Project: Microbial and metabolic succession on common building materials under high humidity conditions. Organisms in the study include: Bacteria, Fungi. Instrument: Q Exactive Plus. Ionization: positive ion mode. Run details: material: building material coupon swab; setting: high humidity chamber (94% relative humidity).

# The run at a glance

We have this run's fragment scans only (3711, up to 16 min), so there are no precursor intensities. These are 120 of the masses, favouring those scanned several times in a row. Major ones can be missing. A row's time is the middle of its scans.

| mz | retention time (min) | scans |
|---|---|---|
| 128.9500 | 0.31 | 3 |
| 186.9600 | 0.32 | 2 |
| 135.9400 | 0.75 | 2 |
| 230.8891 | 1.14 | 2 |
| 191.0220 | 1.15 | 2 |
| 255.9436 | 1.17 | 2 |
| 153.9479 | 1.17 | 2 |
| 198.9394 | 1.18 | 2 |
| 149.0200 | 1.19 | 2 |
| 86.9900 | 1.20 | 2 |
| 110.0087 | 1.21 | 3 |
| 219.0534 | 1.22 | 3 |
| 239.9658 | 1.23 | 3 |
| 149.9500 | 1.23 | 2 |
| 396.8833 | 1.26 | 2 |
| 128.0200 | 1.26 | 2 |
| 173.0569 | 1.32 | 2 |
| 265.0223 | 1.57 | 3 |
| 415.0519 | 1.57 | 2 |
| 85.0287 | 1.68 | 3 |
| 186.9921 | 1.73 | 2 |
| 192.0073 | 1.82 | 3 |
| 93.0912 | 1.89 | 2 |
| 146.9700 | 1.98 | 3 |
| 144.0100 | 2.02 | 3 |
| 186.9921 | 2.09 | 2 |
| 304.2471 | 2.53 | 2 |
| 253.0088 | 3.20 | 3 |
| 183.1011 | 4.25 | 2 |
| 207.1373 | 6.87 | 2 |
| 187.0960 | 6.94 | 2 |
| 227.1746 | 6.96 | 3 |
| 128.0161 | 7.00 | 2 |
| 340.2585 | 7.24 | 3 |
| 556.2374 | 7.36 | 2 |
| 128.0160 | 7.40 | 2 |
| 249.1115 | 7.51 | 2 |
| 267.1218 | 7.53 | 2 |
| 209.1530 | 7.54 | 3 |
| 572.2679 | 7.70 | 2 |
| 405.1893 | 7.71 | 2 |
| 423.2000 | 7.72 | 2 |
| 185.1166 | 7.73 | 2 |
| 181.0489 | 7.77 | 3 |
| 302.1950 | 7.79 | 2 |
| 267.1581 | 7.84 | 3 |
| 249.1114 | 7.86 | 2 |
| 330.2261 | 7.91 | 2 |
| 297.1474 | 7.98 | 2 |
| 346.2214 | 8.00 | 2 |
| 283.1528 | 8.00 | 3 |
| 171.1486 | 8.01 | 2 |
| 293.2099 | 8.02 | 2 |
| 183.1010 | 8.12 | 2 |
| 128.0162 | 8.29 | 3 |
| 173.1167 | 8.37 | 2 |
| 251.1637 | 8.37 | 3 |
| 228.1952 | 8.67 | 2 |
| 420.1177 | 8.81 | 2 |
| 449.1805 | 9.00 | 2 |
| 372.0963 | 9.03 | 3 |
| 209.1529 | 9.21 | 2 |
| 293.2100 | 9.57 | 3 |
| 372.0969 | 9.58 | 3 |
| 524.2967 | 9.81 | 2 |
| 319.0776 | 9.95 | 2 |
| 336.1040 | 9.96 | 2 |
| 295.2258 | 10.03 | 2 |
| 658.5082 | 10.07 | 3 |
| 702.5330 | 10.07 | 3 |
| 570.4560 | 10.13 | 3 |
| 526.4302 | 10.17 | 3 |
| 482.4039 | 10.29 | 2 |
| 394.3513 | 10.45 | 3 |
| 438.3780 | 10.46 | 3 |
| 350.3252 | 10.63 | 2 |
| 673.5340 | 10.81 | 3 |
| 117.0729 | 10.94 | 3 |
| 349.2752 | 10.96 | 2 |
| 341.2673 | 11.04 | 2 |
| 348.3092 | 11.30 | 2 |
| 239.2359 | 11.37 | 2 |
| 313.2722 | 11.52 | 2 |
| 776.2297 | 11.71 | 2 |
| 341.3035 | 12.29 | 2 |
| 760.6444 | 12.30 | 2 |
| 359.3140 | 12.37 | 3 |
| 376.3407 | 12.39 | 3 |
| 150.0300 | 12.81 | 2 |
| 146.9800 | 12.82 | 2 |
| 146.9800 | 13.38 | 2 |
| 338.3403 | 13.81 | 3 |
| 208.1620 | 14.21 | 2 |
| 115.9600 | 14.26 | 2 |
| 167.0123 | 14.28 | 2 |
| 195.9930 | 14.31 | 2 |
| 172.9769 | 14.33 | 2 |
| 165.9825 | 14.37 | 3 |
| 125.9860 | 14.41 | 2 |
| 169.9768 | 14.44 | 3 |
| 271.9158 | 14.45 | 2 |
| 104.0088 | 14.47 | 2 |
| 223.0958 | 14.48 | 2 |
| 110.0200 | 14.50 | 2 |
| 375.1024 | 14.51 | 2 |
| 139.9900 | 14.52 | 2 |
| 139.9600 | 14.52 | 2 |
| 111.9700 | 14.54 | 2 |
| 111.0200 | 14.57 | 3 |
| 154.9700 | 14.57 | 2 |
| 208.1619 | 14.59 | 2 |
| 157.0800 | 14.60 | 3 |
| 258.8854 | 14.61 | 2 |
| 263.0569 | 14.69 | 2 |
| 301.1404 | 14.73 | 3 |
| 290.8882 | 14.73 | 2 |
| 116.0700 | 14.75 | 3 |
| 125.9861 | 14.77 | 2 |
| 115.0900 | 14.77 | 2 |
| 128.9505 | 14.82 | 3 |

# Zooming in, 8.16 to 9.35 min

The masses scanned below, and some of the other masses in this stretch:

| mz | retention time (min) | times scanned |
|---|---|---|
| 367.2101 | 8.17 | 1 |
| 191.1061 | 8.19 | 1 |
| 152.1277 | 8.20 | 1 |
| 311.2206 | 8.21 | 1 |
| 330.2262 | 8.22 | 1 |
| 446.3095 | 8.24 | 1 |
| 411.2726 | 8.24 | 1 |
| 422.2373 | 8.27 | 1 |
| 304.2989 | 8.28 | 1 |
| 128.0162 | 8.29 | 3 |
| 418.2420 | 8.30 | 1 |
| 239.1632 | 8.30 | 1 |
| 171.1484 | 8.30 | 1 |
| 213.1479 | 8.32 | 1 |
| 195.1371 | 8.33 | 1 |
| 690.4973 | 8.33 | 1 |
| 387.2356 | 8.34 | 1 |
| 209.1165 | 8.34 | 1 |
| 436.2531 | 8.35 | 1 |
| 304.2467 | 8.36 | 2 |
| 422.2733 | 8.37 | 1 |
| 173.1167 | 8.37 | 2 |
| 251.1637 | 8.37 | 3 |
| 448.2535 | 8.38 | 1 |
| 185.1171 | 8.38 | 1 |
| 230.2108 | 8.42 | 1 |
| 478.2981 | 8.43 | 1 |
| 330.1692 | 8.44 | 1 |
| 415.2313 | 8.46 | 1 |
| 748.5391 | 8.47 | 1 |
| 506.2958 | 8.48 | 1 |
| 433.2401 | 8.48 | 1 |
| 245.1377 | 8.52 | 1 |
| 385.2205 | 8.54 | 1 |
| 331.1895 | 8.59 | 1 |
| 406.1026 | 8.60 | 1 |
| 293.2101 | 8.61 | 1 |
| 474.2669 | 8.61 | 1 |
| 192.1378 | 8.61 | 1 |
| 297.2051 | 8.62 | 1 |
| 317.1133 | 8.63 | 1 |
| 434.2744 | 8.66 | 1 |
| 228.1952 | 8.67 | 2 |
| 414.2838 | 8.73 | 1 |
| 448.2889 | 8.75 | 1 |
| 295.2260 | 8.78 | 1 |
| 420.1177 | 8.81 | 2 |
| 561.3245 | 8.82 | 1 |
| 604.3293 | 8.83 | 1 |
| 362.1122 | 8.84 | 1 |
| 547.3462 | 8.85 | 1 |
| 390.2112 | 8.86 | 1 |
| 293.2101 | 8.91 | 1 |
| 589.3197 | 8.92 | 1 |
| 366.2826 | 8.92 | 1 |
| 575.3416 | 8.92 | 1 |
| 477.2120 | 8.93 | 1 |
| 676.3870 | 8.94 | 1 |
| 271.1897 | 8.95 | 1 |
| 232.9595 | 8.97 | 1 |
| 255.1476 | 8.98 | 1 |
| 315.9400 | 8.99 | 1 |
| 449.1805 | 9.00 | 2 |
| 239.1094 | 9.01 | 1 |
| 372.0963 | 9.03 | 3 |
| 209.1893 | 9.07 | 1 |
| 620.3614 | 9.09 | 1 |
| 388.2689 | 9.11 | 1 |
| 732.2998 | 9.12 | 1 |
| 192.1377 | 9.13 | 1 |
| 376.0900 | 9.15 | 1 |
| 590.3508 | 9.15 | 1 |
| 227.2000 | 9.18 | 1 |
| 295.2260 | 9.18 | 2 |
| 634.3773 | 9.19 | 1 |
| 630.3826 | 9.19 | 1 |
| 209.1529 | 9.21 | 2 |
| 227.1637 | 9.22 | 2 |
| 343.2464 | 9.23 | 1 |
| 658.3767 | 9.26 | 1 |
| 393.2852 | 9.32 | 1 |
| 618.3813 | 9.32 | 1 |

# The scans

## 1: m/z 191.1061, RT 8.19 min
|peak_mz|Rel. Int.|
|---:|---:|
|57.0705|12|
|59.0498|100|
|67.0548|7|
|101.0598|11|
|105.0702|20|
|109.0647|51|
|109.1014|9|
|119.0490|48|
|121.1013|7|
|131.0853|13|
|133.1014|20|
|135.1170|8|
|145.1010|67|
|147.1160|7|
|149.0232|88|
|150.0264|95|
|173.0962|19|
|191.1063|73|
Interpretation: The ion is C12H15O2+. Confidence 0.98.
Assigned peaks: m/z 191.1063 C12H15O2+ precursor; m/z 173.0962 C12H13O+ loss of H2O; m/z 147.1160 C11H15+ loss of CO2; m/z 145.1010 C11H13+ loss of CH2O2; m/z 135.1170 C10H15+ loss of C2O2; m/z 133.1014 C10H13+ loss of C2H2O2; m/z 131.0853 C10H11+ loss of C2H4O2; m/z 121.1013 C9H13+ loss of C3H2O2; m/z 119.0490 C8H7O+ loss of C4H8O; m/z 109.1014 C8H13+ loss of C4H2O2; m/z 109.0647 C7H9O+ loss of C5H6O; m/z 105.0702 C8H9+ loss of C4H6O2; m/z 101.0598 C5H9O2+ loss of C7H6; m/z 67.0548 C5H7+; m/z 59.0498 C3H7O+; m/z 57.0705 C4H9+

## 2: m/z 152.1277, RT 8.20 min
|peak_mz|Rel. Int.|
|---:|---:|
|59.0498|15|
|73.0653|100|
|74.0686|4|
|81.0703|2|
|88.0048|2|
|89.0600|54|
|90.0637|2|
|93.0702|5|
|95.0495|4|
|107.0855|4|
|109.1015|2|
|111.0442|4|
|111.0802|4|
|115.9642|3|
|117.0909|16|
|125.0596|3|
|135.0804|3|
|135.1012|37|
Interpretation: C6H18NO3+; most likely C6H14O3 as [M+NH4]+. No structure assigned. Confidence 0.99. Likely class: Organooxygen compounds.
Ranked candidates for C6H14O3 [M+NH4]+: 2-(2-Ethoxyethoxy)ethanol, CCOCCOCCO: 50%; not listed: 50%
Assigned peaks: m/z 135.1012 C6H15O3+ loss of NH3; m/z 117.0909 C6H13O2+ loss of H2O + NH3; m/z 89.0600 C4H9O2+; m/z 73.0653 C4H9O+; m/z 59.0498 C3H7O+

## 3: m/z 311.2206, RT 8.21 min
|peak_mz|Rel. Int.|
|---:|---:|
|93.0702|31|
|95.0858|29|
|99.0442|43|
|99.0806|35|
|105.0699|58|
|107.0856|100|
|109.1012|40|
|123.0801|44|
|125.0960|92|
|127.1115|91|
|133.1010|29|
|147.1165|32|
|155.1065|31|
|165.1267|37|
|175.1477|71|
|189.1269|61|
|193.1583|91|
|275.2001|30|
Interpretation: The ion is C18H31O4+. Confidence 1.00.
Assigned peaks: m/z 275.2001 C18H27O2+ loss of 2 H2O; m/z 193.1583 C13H21O+; m/z 175.1477 C13H19+; m/z 165.1267 C11H17O+; m/z 155.1065 C9H15O2+; m/z 147.1165 C11H15+; m/z 133.1010 C10H13+; m/z 127.1115 C8H15O+; m/z 125.0960 C8H13O+; m/z 123.0801 C8H11O+; m/z 109.1012 C8H13+; m/z 107.0856 C8H11+; m/z 105.0699 C8H9+; m/z 99.0806 C6H11O+; m/z 99.0442 C5H7O2+; m/z 95.0858 C7H11+; m/z 93.0702 C7H9+

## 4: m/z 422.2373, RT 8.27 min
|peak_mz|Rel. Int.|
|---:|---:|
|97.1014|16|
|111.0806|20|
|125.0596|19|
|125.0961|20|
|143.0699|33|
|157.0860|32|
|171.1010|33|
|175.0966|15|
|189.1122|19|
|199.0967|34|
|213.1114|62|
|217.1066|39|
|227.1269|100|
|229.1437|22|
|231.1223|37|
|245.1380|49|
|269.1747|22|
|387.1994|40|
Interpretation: Ion formula probably C19H36NO9+.
Assigned peaks: m/z 387.1994 C19H31O8+ loss of H2O + NH3; m/z 269.1747 C15H25O4+; m/z 245.1380 C12H21O5+; m/z 231.1223 C11H19O5+; m/z 229.1437 C12H21O4+; m/z 227.1269 C12H19O4+; m/z 217.1066 C10H17O5+; m/z 213.1114 C11H17O4+; m/z 199.0967 C10H15O4+; m/z 189.1122 C9H17O4+; m/z 175.0966 C8H15O4+; m/z 171.1010 C9H15O3+; m/z 157.0860 C8H13O3+; m/z 143.0699 C7H11O3+; m/z 125.0961 C8H13O+; m/z 125.0596 C7H9O2+; m/z 111.0806 C7H11O+; m/z 97.1014 C7H13+

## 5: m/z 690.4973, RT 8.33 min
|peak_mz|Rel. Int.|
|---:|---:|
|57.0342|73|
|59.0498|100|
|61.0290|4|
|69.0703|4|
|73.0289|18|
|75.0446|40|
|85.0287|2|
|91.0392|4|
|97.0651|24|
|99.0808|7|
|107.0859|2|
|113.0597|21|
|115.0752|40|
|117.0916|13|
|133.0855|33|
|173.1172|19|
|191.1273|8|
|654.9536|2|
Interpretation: By mass alone: 117.0916 C6H13O2+, 113.0597 C6H9O2+, 99.0808 C6H11O+, 97.0651 C6H9O+, 75.0446 C3H7O2+, 73.0289 C3H5O2+, 59.0498 C3H7O+, 57.0342 C3H5O+.

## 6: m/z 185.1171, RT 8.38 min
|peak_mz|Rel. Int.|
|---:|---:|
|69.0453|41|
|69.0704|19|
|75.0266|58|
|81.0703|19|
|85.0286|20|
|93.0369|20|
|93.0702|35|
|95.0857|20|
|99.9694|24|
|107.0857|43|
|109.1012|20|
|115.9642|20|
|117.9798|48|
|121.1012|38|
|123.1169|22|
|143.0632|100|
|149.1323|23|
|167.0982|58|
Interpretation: The ion is C10H17O3+. This scan alone may not settle the call. Some main peaks are unassigned, so the spectrum may be mixed.

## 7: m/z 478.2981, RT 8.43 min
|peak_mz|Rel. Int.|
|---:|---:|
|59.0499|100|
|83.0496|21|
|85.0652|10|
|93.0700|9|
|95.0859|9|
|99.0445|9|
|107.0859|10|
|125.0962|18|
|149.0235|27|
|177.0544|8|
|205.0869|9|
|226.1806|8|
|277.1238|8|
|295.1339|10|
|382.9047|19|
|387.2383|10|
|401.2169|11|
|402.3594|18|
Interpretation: By mass alone: 125.0962 C8H13O+, 107.0859 C8H11+, 99.0445 C5H7O2+, 95.0859 C7H11+, 93.0700 C7H9+, 85.0652 C5H9O+, 83.0496 C5H7O+, 59.0499 C3H7O+. Formula candidates: C23H44NO9+, score 0.24.

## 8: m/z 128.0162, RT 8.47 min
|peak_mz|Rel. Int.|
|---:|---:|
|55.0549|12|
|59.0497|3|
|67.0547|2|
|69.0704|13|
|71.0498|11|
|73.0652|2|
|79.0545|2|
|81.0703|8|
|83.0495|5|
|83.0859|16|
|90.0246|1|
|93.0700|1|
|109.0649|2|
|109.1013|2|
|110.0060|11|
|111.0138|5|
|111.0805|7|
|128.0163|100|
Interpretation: The ion is C5H6NOS+.

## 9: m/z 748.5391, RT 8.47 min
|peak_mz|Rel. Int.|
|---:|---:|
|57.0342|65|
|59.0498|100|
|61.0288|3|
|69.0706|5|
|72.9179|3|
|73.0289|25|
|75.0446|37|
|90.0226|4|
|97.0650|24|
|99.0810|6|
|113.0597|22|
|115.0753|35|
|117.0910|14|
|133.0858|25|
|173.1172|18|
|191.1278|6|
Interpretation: By mass alone: 117.0910 C6H13O2+, 99.0810 C6H11O+, 97.0650 C6H9O+, 75.0446 C3H7O2+, 73.0289 C3H5O2+, 69.0706 C5H9+, 59.0498 C3H7O+, 57.0342 C3H5O+.

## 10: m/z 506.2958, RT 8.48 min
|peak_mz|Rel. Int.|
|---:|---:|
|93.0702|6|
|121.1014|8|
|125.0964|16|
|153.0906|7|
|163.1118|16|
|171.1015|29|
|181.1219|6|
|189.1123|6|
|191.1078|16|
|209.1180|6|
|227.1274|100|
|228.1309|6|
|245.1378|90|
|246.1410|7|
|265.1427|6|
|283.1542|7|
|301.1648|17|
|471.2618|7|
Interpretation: Ion formula probably C24H44NO10+. Confidence 0.88.
Assigned peaks: m/z 301.1648 C15H25O6+; m/z 283.1542 C15H23O5+; m/z 265.1427 C15H21O4+; m/z 245.1378 C12H21O5+; m/z 227.1274 C12H19O4+; m/z 209.1180 C12H17O3+; m/z 189.1123 C9H17O4+; m/z 181.1219 C11H17O2+; m/z 171.1015 C9H15O3+; m/z 163.1118 C11H15O+; m/z 153.0906 C9H13O2+; m/z 125.0964 C8H13O+; m/z 121.1014 C9H13+; m/z 93.0702 C7H9+

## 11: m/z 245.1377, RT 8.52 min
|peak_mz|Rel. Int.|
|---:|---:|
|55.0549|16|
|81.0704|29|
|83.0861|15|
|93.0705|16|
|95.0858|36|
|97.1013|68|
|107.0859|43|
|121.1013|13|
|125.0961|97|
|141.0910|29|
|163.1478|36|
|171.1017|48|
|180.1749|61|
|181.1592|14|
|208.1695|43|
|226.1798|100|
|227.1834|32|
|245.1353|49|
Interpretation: Ion formula probably C12H21O5+. Confidence 0.67.
Assigned peaks: m/z 245.1353 C12H21O5+ precursor; m/z 171.1017 C9H15O3+ loss of C3H6O2; m/z 141.0910 C8H13O2+; m/z 125.0961 C8H13O+; m/z 121.1013 C9H13+; m/z 107.0859 C8H11+; m/z 97.1013 C7H13+; m/z 95.0858 C7H11+; m/z 93.0705 C7H9+; m/z 83.0861 C6H11+; m/z 81.0704 C6H9+; m/z 55.0549 C4H7+

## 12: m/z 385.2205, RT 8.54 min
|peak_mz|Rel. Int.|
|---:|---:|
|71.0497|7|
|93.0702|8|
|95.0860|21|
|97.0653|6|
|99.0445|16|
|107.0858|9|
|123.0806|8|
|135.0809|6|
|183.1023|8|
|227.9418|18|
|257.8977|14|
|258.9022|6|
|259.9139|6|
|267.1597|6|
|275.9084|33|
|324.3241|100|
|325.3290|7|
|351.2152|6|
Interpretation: Ion formula probably C20H33O7+. Some main peaks are unassigned, so the spectrum may be mixed.

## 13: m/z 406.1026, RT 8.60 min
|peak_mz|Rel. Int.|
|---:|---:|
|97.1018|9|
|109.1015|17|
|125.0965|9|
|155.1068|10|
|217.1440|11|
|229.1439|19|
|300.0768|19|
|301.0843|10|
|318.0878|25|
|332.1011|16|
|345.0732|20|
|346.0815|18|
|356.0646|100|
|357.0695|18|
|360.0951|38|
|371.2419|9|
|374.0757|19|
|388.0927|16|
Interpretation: C21H16N3O6+; most likely C21H15N3O6 as [M+H]+. No structure assigned. Confidence 0.89.
Assigned peaks: m/z 388.0927 C21H14N3O5+ loss of H2O; m/z 374.0757 C20H12N3O5+ loss of CH4O; m/z 346.0815 C19H12N3O4+ loss of C2H4O2; m/z 345.0732 C19H11N3O4+•; m/z 332.1011 C19H14N3O3+ loss of C2H2O3; m/z 318.0878 C18H12N3O3+ loss of C3H4O3; m/z 300.0768 C18H10N3O2+

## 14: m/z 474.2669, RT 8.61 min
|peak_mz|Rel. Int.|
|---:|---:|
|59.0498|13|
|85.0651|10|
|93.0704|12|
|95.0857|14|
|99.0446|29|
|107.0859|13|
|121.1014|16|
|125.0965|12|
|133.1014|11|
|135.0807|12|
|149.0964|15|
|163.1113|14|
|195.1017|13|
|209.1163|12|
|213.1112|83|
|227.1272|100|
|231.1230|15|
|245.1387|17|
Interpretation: Ion formula probably C23H40NO9+. Confidence 0.59.
Assigned peaks: m/z 245.1387 C12H21O5+; m/z 231.1230 C11H19O5+; m/z 227.1272 C12H19O4+; m/z 213.1112 C11H17O4+; m/z 209.1163 C12H17O3+; m/z 195.1017 C11H15O3+; m/z 163.1113 C11H15O+; m/z 149.0964 C10H13O+; m/z 135.0807 C9H11O+; m/z 133.1014 C10H13+; m/z 125.0965 C8H13O+; m/z 121.1014 C9H13+; m/z 107.0859 C8H11+; m/z 99.0446 C5H7O2+; m/z 95.0857 C7H11+; m/z 93.0704 C7H9+; m/z 85.0651 C5H9O+; m/z 59.0498 C3H7O+

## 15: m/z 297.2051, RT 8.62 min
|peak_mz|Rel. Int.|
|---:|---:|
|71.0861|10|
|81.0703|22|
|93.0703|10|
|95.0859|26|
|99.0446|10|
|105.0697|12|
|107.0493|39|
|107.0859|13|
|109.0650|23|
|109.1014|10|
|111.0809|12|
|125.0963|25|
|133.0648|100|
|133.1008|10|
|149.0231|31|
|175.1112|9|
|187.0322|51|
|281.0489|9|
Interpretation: Ion formula probably C17H29O4+. Confidence 0.84.
Ranked candidates for C17H28O4 [M+H]+: Albocycline K3, CC1=CC=CC(C)(O)CCC(=O)OC(C)C(C)CCC1O: 21%; 5,6-Dihydrocineromycin B, CC1=CCCC(C)C(C)OC(=O)C=CC(C)(O)CCC1O: 10%; CC(=O)OCC=C(C)CCC1OC1(C)CCC1OC1(C)C: 6%; CC(=O)OCC=C(C)CCC=C(C)CCC1OC1(C)CO: 4%; not listed: 59%
Assigned peaks: m/z 133.1008 C10H13+; m/z 133.0648 C9H9O+; m/z 125.0963 C8H13O+; m/z 111.0809 C7H11O+; m/z 109.1014 C8H13+; m/z 109.0650 C7H9O+; m/z 107.0859 C8H11+; m/z 107.0493 C7H7O+; m/z 105.0697 C8H9+; m/z 99.0446 C5H7O2+; m/z 95.0859 C7H11+; m/z 93.0703 C7H9+; m/z 81.0703 C6H9+; m/z 71.0861 C5H11+

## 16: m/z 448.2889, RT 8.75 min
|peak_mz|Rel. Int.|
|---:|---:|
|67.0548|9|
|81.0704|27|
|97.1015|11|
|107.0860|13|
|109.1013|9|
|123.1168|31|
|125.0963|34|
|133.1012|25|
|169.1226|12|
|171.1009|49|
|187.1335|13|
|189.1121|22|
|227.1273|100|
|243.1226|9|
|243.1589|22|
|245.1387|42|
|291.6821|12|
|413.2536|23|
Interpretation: Ion formula probably C22H42NO8+.
Assigned peaks: m/z 413.2536 C22H37O7+ loss of H2O + NH3; m/z 245.1387 C12H21O5+; m/z 243.1589 C13H23O4+; m/z 243.1226 C12H19O5+; m/z 227.1273 C12H19O4+; m/z 189.1121 C9H17O4+; m/z 187.1335 C10H19O3+; m/z 171.1009 C9H15O3+; m/z 169.1226 C10H17O2+; m/z 133.1012 C10H13+; m/z 125.0963 C8H13O+; m/z 123.1168 C9H15+; m/z 109.1013 C8H13+; m/z 107.0860 C8H11+; m/z 97.1015 C7H13+; m/z 81.0704 C6H9+; m/z 67.0548 C5H7+

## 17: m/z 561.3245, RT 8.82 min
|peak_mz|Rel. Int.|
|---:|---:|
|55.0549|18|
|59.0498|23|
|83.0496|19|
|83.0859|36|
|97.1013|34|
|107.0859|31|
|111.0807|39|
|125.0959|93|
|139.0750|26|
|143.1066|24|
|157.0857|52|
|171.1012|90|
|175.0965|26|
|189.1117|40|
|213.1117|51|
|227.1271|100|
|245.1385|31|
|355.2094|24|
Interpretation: The ion is C28H49O11+. Another ion of the same compound would help confirm this. Confidence 0.91.
Assigned peaks: m/z 355.2094 C19H31O6+; m/z 245.1385 C12H21O5+; m/z 227.1271 C12H19O4+; m/z 213.1117 C11H17O4+; m/z 189.1117 C9H17O4+; m/z 175.0965 C8H15O4+; m/z 171.1012 C9H15O3+; m/z 157.0857 C8H13O3+; m/z 143.1066 C8H15O2+; m/z 139.0750 C8H11O2+; m/z 125.0959 C8H13O+; m/z 111.0807 C7H11O+; m/z 107.0859 C8H11+; m/z 97.1013 C7H13+; m/z 83.0859 C6H11+; m/z 83.0496 C5H7O+; m/z 59.0498 C3H7O+; m/z 55.0549 C4H7+

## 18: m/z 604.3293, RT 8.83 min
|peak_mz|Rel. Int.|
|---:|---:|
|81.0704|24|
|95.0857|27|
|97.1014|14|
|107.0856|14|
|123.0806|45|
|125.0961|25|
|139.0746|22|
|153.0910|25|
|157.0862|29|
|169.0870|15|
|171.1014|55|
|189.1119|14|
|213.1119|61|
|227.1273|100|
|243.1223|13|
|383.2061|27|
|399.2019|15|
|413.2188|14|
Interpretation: By mass alone: 157.0862 C8H13O3+, 125.0961 C8H13O+, 123.0806 C8H11O+, 107.0856 C8H11+, 97.1014 C7H13+, 95.0857 C7H11+, 81.0704 C6H9+. Formula candidates: C29H50NO12+, score 0.22.

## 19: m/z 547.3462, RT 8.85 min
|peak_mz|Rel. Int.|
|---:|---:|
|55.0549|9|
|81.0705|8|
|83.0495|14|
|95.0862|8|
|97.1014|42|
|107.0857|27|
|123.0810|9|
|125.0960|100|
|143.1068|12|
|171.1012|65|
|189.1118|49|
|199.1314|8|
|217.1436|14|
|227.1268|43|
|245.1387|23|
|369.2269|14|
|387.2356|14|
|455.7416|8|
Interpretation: Formula candidates: C28H51O10+, score 0.72. Top candidate: [M+H]+ of C28H50O10. Assuming C28H51O10+: peaks explained: 387.2356 C20H35O7+, 369.2269 C20H33O6+, 245.1387 C12H21O5+, 227.1268 C12H19O4+, 217.1436 C11H21O4+, 189.1118 C9H17O4+, 171.1012 C9H15O3+, 143.1068 C8H15O2+, 125.0960 C8H13O+, 123.0810 C8H11O+, 107.0857 C8H11+, 97.1014 C7H13+, 95.0862 C7H11+, 83.0495 C5H7O+, 81.0705 C6H9+, 55.0549 C4H7+.

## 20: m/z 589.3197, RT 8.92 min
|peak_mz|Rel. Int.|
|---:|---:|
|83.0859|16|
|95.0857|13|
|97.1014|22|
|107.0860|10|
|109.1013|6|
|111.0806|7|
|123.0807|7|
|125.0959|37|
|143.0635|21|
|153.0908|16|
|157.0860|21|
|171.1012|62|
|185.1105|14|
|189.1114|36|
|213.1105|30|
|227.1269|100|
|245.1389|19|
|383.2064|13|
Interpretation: Ion formula probably C29H49O12+.
Assigned peaks: m/z 383.2064 C20H31O7+; m/z 245.1389 C12H21O5+; m/z 227.1269 C12H19O4+; m/z 189.1114 C9H17O4+; m/z 171.1012 C9H15O3+; m/z 157.0860 C8H13O3+; m/z 153.0908 C9H13O2+; m/z 125.0959 C8H13O+; m/z 123.0807 C8H11O+; m/z 111.0806 C7H11O+; m/z 109.1013 C8H13+; m/z 107.0860 C8H11+; m/z 97.1014 C7H13+; m/z 95.0857 C7H11+; m/z 83.0859 C6H11+

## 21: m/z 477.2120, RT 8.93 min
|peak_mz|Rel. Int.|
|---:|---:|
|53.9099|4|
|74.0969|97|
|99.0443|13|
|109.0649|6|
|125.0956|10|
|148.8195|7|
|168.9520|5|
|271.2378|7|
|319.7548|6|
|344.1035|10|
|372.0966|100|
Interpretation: By mass alone: 109.0649 C7H9O+, 99.0443 C5H7O2+, 74.0969 C4H12N+.

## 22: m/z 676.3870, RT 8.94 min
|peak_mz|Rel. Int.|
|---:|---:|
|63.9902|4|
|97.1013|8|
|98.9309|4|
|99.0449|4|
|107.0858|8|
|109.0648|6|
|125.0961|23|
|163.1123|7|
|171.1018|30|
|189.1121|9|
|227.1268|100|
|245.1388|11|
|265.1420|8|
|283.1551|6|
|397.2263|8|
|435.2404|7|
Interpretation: C33H58NO13+; most likely C33H54O13 as [M+NH4]+. No structure assigned. Confidence 0.79.
Assigned peaks: m/z 283.1551 C15H23O5+; m/z 265.1420 C15H21O4+; m/z 245.1388 C12H21O5+; m/z 227.1268 C12H19O4+; m/z 189.1121 C9H17O4+; m/z 171.1018 C9H15O3+; m/z 163.1123 C11H15O+; m/z 125.0961 C8H13O+; m/z 109.0648 C7H9O+; m/z 107.0858 C8H11+; m/z 99.0449 C5H7O2+; m/z 97.1013 C7H13+

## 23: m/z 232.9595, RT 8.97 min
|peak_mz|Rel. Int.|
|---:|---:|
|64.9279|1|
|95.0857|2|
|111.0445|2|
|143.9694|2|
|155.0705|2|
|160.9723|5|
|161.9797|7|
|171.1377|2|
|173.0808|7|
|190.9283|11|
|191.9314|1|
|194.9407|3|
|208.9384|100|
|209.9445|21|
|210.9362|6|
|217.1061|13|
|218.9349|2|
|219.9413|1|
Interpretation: Reads as inorganic or metal-containing ion. Confidence 0.80.

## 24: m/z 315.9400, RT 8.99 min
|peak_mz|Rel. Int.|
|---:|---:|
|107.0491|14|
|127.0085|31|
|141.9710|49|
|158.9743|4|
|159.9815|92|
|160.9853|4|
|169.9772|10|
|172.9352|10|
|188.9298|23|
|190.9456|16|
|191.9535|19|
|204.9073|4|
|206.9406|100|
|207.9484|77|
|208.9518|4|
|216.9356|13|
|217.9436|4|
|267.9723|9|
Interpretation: Reads as inorganic or metal-containing ion. Confidence 0.80.

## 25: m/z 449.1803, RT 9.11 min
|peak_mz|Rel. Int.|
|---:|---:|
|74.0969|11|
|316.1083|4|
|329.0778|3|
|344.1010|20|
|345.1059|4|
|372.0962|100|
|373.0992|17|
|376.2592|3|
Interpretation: By mass alone: 74.0969 C4H12N+. Formula candidates: C24H25N4O5+, score 0.20.

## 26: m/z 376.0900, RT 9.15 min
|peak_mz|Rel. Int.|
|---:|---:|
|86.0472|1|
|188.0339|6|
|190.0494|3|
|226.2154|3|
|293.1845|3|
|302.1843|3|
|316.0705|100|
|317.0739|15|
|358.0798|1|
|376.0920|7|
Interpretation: Precursor loses C2H4O2 to 316.0705. Formula candidates: C18H16F2N3O2S+, score 0.12.

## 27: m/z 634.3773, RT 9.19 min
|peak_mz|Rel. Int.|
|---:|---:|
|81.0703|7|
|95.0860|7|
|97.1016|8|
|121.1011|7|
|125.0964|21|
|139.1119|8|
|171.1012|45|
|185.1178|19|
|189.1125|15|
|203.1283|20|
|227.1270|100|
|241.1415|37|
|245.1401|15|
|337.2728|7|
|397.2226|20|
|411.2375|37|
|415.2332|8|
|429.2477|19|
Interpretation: Ion formula probably C31H56NO12+.
Assigned peaks: m/z 429.2477 C22H37O8+; m/z 415.2332 C21H35O8+; m/z 411.2375 C22H35O7+; m/z 397.2226 C21H33O7+; m/z 337.2728 C21H37O3+; m/z 245.1401 C15H19NO2+•; m/z 227.1270 C12H19O4+; m/z 203.1283 C10H19O4+; m/z 189.1125 C9H17O4+; m/z 185.1178 C10H17O3+; m/z 171.1012 C9H15O3+; m/z 139.1119 C9H15O+; m/z 125.0964 C8H13O+; m/z 121.1011 C9H13+; m/z 97.1016 C7H13+; m/z 95.0860 C7H11+; m/z 81.0703 C6H9+

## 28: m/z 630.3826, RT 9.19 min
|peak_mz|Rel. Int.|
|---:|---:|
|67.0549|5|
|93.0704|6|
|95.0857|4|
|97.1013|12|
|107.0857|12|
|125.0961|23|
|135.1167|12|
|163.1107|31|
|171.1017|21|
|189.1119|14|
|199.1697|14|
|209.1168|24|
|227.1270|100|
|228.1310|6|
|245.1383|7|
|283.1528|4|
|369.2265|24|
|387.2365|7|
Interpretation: C32H56NO11+; most likely C32H52O11 as [M+NH4]+. No structure assigned. Confidence 0.72.
Assigned peaks: m/z 387.2365 C20H35O7+; m/z 369.2265 C20H33O6+; m/z 283.1528 C15H23O5+; m/z 245.1383 C12H21O5+; m/z 227.1270 C12H19O4+; m/z 209.1168 C12H17O3+; m/z 199.1697 C12H23O2+; m/z 189.1119 C9H17O4+; m/z 171.1017 C9H15O3+; m/z 163.1107 C11H15O+; m/z 135.1167 C10H15+; m/z 125.0961 C8H13O+; m/z 107.0857 C8H11+; m/z 97.1013 C7H13+; m/z 95.0857 C7H11+; m/z 93.0704 C7H9+; m/z 67.0549 C5H7+

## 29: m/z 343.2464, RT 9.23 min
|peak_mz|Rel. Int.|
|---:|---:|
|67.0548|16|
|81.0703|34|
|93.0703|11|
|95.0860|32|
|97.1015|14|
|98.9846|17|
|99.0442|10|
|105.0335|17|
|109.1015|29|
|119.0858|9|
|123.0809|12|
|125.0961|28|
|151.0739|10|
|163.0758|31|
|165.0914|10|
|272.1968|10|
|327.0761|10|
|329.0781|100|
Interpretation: By mass alone: 123.0809 C8H11O+, 119.0858 C9H11+, 109.1015 C8H13+, 99.0442 C5H7O2+, 97.1015 C7H13+, 95.0860 C7H11+, 93.0703 C7H9+, 81.0703 C6H9+, 67.0548 C5H7+.

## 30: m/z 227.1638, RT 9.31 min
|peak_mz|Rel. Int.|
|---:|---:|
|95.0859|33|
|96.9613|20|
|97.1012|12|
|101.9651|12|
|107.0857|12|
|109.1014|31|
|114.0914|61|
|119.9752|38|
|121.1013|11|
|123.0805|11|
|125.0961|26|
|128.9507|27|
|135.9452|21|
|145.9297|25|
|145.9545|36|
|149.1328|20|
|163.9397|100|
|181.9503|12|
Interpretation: Ion formula probably C13H23O3+. Some main peaks are unassigned, so the spectrum may be mixed.

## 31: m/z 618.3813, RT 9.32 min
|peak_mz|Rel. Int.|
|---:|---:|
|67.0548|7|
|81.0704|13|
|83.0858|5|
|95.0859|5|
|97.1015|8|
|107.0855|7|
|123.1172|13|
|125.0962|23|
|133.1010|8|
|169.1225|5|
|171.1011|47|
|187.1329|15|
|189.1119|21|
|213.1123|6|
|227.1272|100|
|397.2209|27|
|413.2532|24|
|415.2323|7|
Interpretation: Ion formula probably C31H56NO11+.
Assigned peaks: m/z 415.2323 C21H35O8+; m/z 413.2532 C22H37O7+; m/z 397.2209 C21H33O7+; m/z 227.1272 C12H19O4+; m/z 213.1123 C11H17O4+; m/z 189.1119 C9H17O4+; m/z 187.1329 C10H19O3+; m/z 171.1011 C9H15O3+; m/z 169.1225 C10H17O2+; m/z 133.1010 C10H13+; m/z 125.0962 C8H13O+; m/z 123.1172 C9H15+; m/z 107.0855 C8H11+; m/z 97.1015 C7H13+; m/z 95.0859 C7H11+; m/z 83.0858 C6H11+; m/z 81.0704 C6H9+; m/z 67.0548 C5H7+

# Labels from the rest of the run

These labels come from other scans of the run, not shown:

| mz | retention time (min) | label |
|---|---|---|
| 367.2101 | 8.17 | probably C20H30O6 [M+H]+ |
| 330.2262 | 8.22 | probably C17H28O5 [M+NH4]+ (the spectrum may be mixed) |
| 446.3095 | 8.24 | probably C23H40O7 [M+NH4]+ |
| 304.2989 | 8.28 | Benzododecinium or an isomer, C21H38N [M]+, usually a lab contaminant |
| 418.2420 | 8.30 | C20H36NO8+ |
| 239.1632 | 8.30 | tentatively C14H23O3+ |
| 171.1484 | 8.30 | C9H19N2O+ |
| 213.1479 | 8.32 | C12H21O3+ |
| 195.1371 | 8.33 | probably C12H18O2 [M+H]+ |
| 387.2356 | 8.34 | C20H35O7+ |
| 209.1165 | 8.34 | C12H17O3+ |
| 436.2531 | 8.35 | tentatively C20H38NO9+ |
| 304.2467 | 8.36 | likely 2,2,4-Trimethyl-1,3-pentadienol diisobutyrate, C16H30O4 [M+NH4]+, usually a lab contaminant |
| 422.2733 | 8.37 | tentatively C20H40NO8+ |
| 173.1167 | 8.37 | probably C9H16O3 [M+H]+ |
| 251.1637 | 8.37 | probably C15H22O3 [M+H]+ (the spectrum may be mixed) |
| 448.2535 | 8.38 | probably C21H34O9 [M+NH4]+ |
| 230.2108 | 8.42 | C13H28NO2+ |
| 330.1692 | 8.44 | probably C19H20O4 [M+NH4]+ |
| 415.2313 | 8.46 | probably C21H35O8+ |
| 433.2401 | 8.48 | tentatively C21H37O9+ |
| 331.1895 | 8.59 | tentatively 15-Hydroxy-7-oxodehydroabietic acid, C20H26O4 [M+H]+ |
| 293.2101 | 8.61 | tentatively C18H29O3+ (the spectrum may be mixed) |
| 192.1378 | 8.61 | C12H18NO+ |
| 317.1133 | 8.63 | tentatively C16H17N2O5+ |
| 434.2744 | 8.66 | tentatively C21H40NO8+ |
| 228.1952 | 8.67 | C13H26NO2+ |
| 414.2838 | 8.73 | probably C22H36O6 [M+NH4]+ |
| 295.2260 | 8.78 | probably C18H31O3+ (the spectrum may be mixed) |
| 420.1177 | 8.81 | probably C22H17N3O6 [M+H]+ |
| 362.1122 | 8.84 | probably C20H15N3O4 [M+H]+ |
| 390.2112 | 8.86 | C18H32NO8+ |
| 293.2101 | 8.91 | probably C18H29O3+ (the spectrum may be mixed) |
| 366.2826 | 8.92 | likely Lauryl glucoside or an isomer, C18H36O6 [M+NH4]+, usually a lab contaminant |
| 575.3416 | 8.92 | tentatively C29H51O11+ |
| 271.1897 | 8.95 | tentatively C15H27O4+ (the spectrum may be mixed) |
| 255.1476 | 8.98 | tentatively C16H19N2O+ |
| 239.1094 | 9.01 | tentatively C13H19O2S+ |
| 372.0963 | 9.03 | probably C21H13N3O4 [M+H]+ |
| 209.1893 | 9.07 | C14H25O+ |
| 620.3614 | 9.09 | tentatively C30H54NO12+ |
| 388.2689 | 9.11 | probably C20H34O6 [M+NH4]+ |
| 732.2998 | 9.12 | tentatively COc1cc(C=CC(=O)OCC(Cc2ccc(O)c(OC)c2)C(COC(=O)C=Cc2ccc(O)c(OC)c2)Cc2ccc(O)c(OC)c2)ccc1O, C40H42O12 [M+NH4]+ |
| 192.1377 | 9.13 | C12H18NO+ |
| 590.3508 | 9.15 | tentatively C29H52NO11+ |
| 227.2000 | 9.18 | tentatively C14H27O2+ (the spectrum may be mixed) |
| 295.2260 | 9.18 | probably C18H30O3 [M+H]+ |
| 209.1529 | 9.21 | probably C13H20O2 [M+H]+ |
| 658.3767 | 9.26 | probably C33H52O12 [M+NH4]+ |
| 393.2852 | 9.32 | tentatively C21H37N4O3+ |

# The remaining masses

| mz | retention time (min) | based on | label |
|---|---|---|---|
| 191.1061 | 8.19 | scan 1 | C12H15O2+ |
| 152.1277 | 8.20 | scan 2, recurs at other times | probably C6H14O3 [M+NH4]+ (perhaps background, or a peak's tail) |
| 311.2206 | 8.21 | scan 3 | C18H31O4+ |
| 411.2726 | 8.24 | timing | probably [M+H-H2O]+ of the molecule that gives 446.3095 (C23H40O7) |
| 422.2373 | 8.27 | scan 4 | tentatively C19H36NO9+ |
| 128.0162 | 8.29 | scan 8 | probably C5H6NOS+ |
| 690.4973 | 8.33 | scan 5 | unassigned |
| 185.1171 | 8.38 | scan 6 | probably C10H17O3+ (the spectrum may be mixed) |
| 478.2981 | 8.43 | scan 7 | unassigned |
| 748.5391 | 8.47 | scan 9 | unassigned |
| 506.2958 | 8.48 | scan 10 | tentatively C24H44NO10+ |
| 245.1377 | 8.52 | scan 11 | tentatively C12H21O5+ |
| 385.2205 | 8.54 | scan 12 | tentatively C20H33O7+ (the spectrum may be mixed) |
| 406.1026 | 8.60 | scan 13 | probably C21H15N3O6 [M+H]+ |
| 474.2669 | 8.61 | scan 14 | tentatively C23H40NO9+ |
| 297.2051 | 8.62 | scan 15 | tentatively C17H29O4+ |
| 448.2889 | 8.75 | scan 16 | tentatively C22H42NO8+ |
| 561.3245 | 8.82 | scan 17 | probably C28H49O11+ |
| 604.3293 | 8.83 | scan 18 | unassigned |
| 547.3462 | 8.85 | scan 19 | unassigned |
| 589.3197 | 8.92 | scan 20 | tentatively C29H49O12+ |
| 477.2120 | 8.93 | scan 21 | unassigned |
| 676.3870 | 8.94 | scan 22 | probably C33H54O13 [M+NH4]+ |
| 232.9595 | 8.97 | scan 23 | probably an inorganic or metal-containing ion |
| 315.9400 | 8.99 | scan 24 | probably an inorganic or metal-containing ion |
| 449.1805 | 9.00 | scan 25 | unassigned |
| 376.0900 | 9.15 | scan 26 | unassigned |
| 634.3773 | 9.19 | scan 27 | tentatively C31H56NO12+ |
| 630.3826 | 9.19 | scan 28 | probably C32H52O11 [M+NH4]+ |
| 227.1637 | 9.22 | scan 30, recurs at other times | tentatively C13H23O3+ (the spectrum may be mixed) (perhaps background, or a peak's tail) |
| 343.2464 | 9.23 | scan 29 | unassigned |
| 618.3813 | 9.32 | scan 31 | tentatively C31H56NO11+ |

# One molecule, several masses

- At 8.24 min, 2 masses probably come from one molecule, C23H40O7: 446.3095 [M+NH4]+ and 411.2726 [M+H-H2O]+.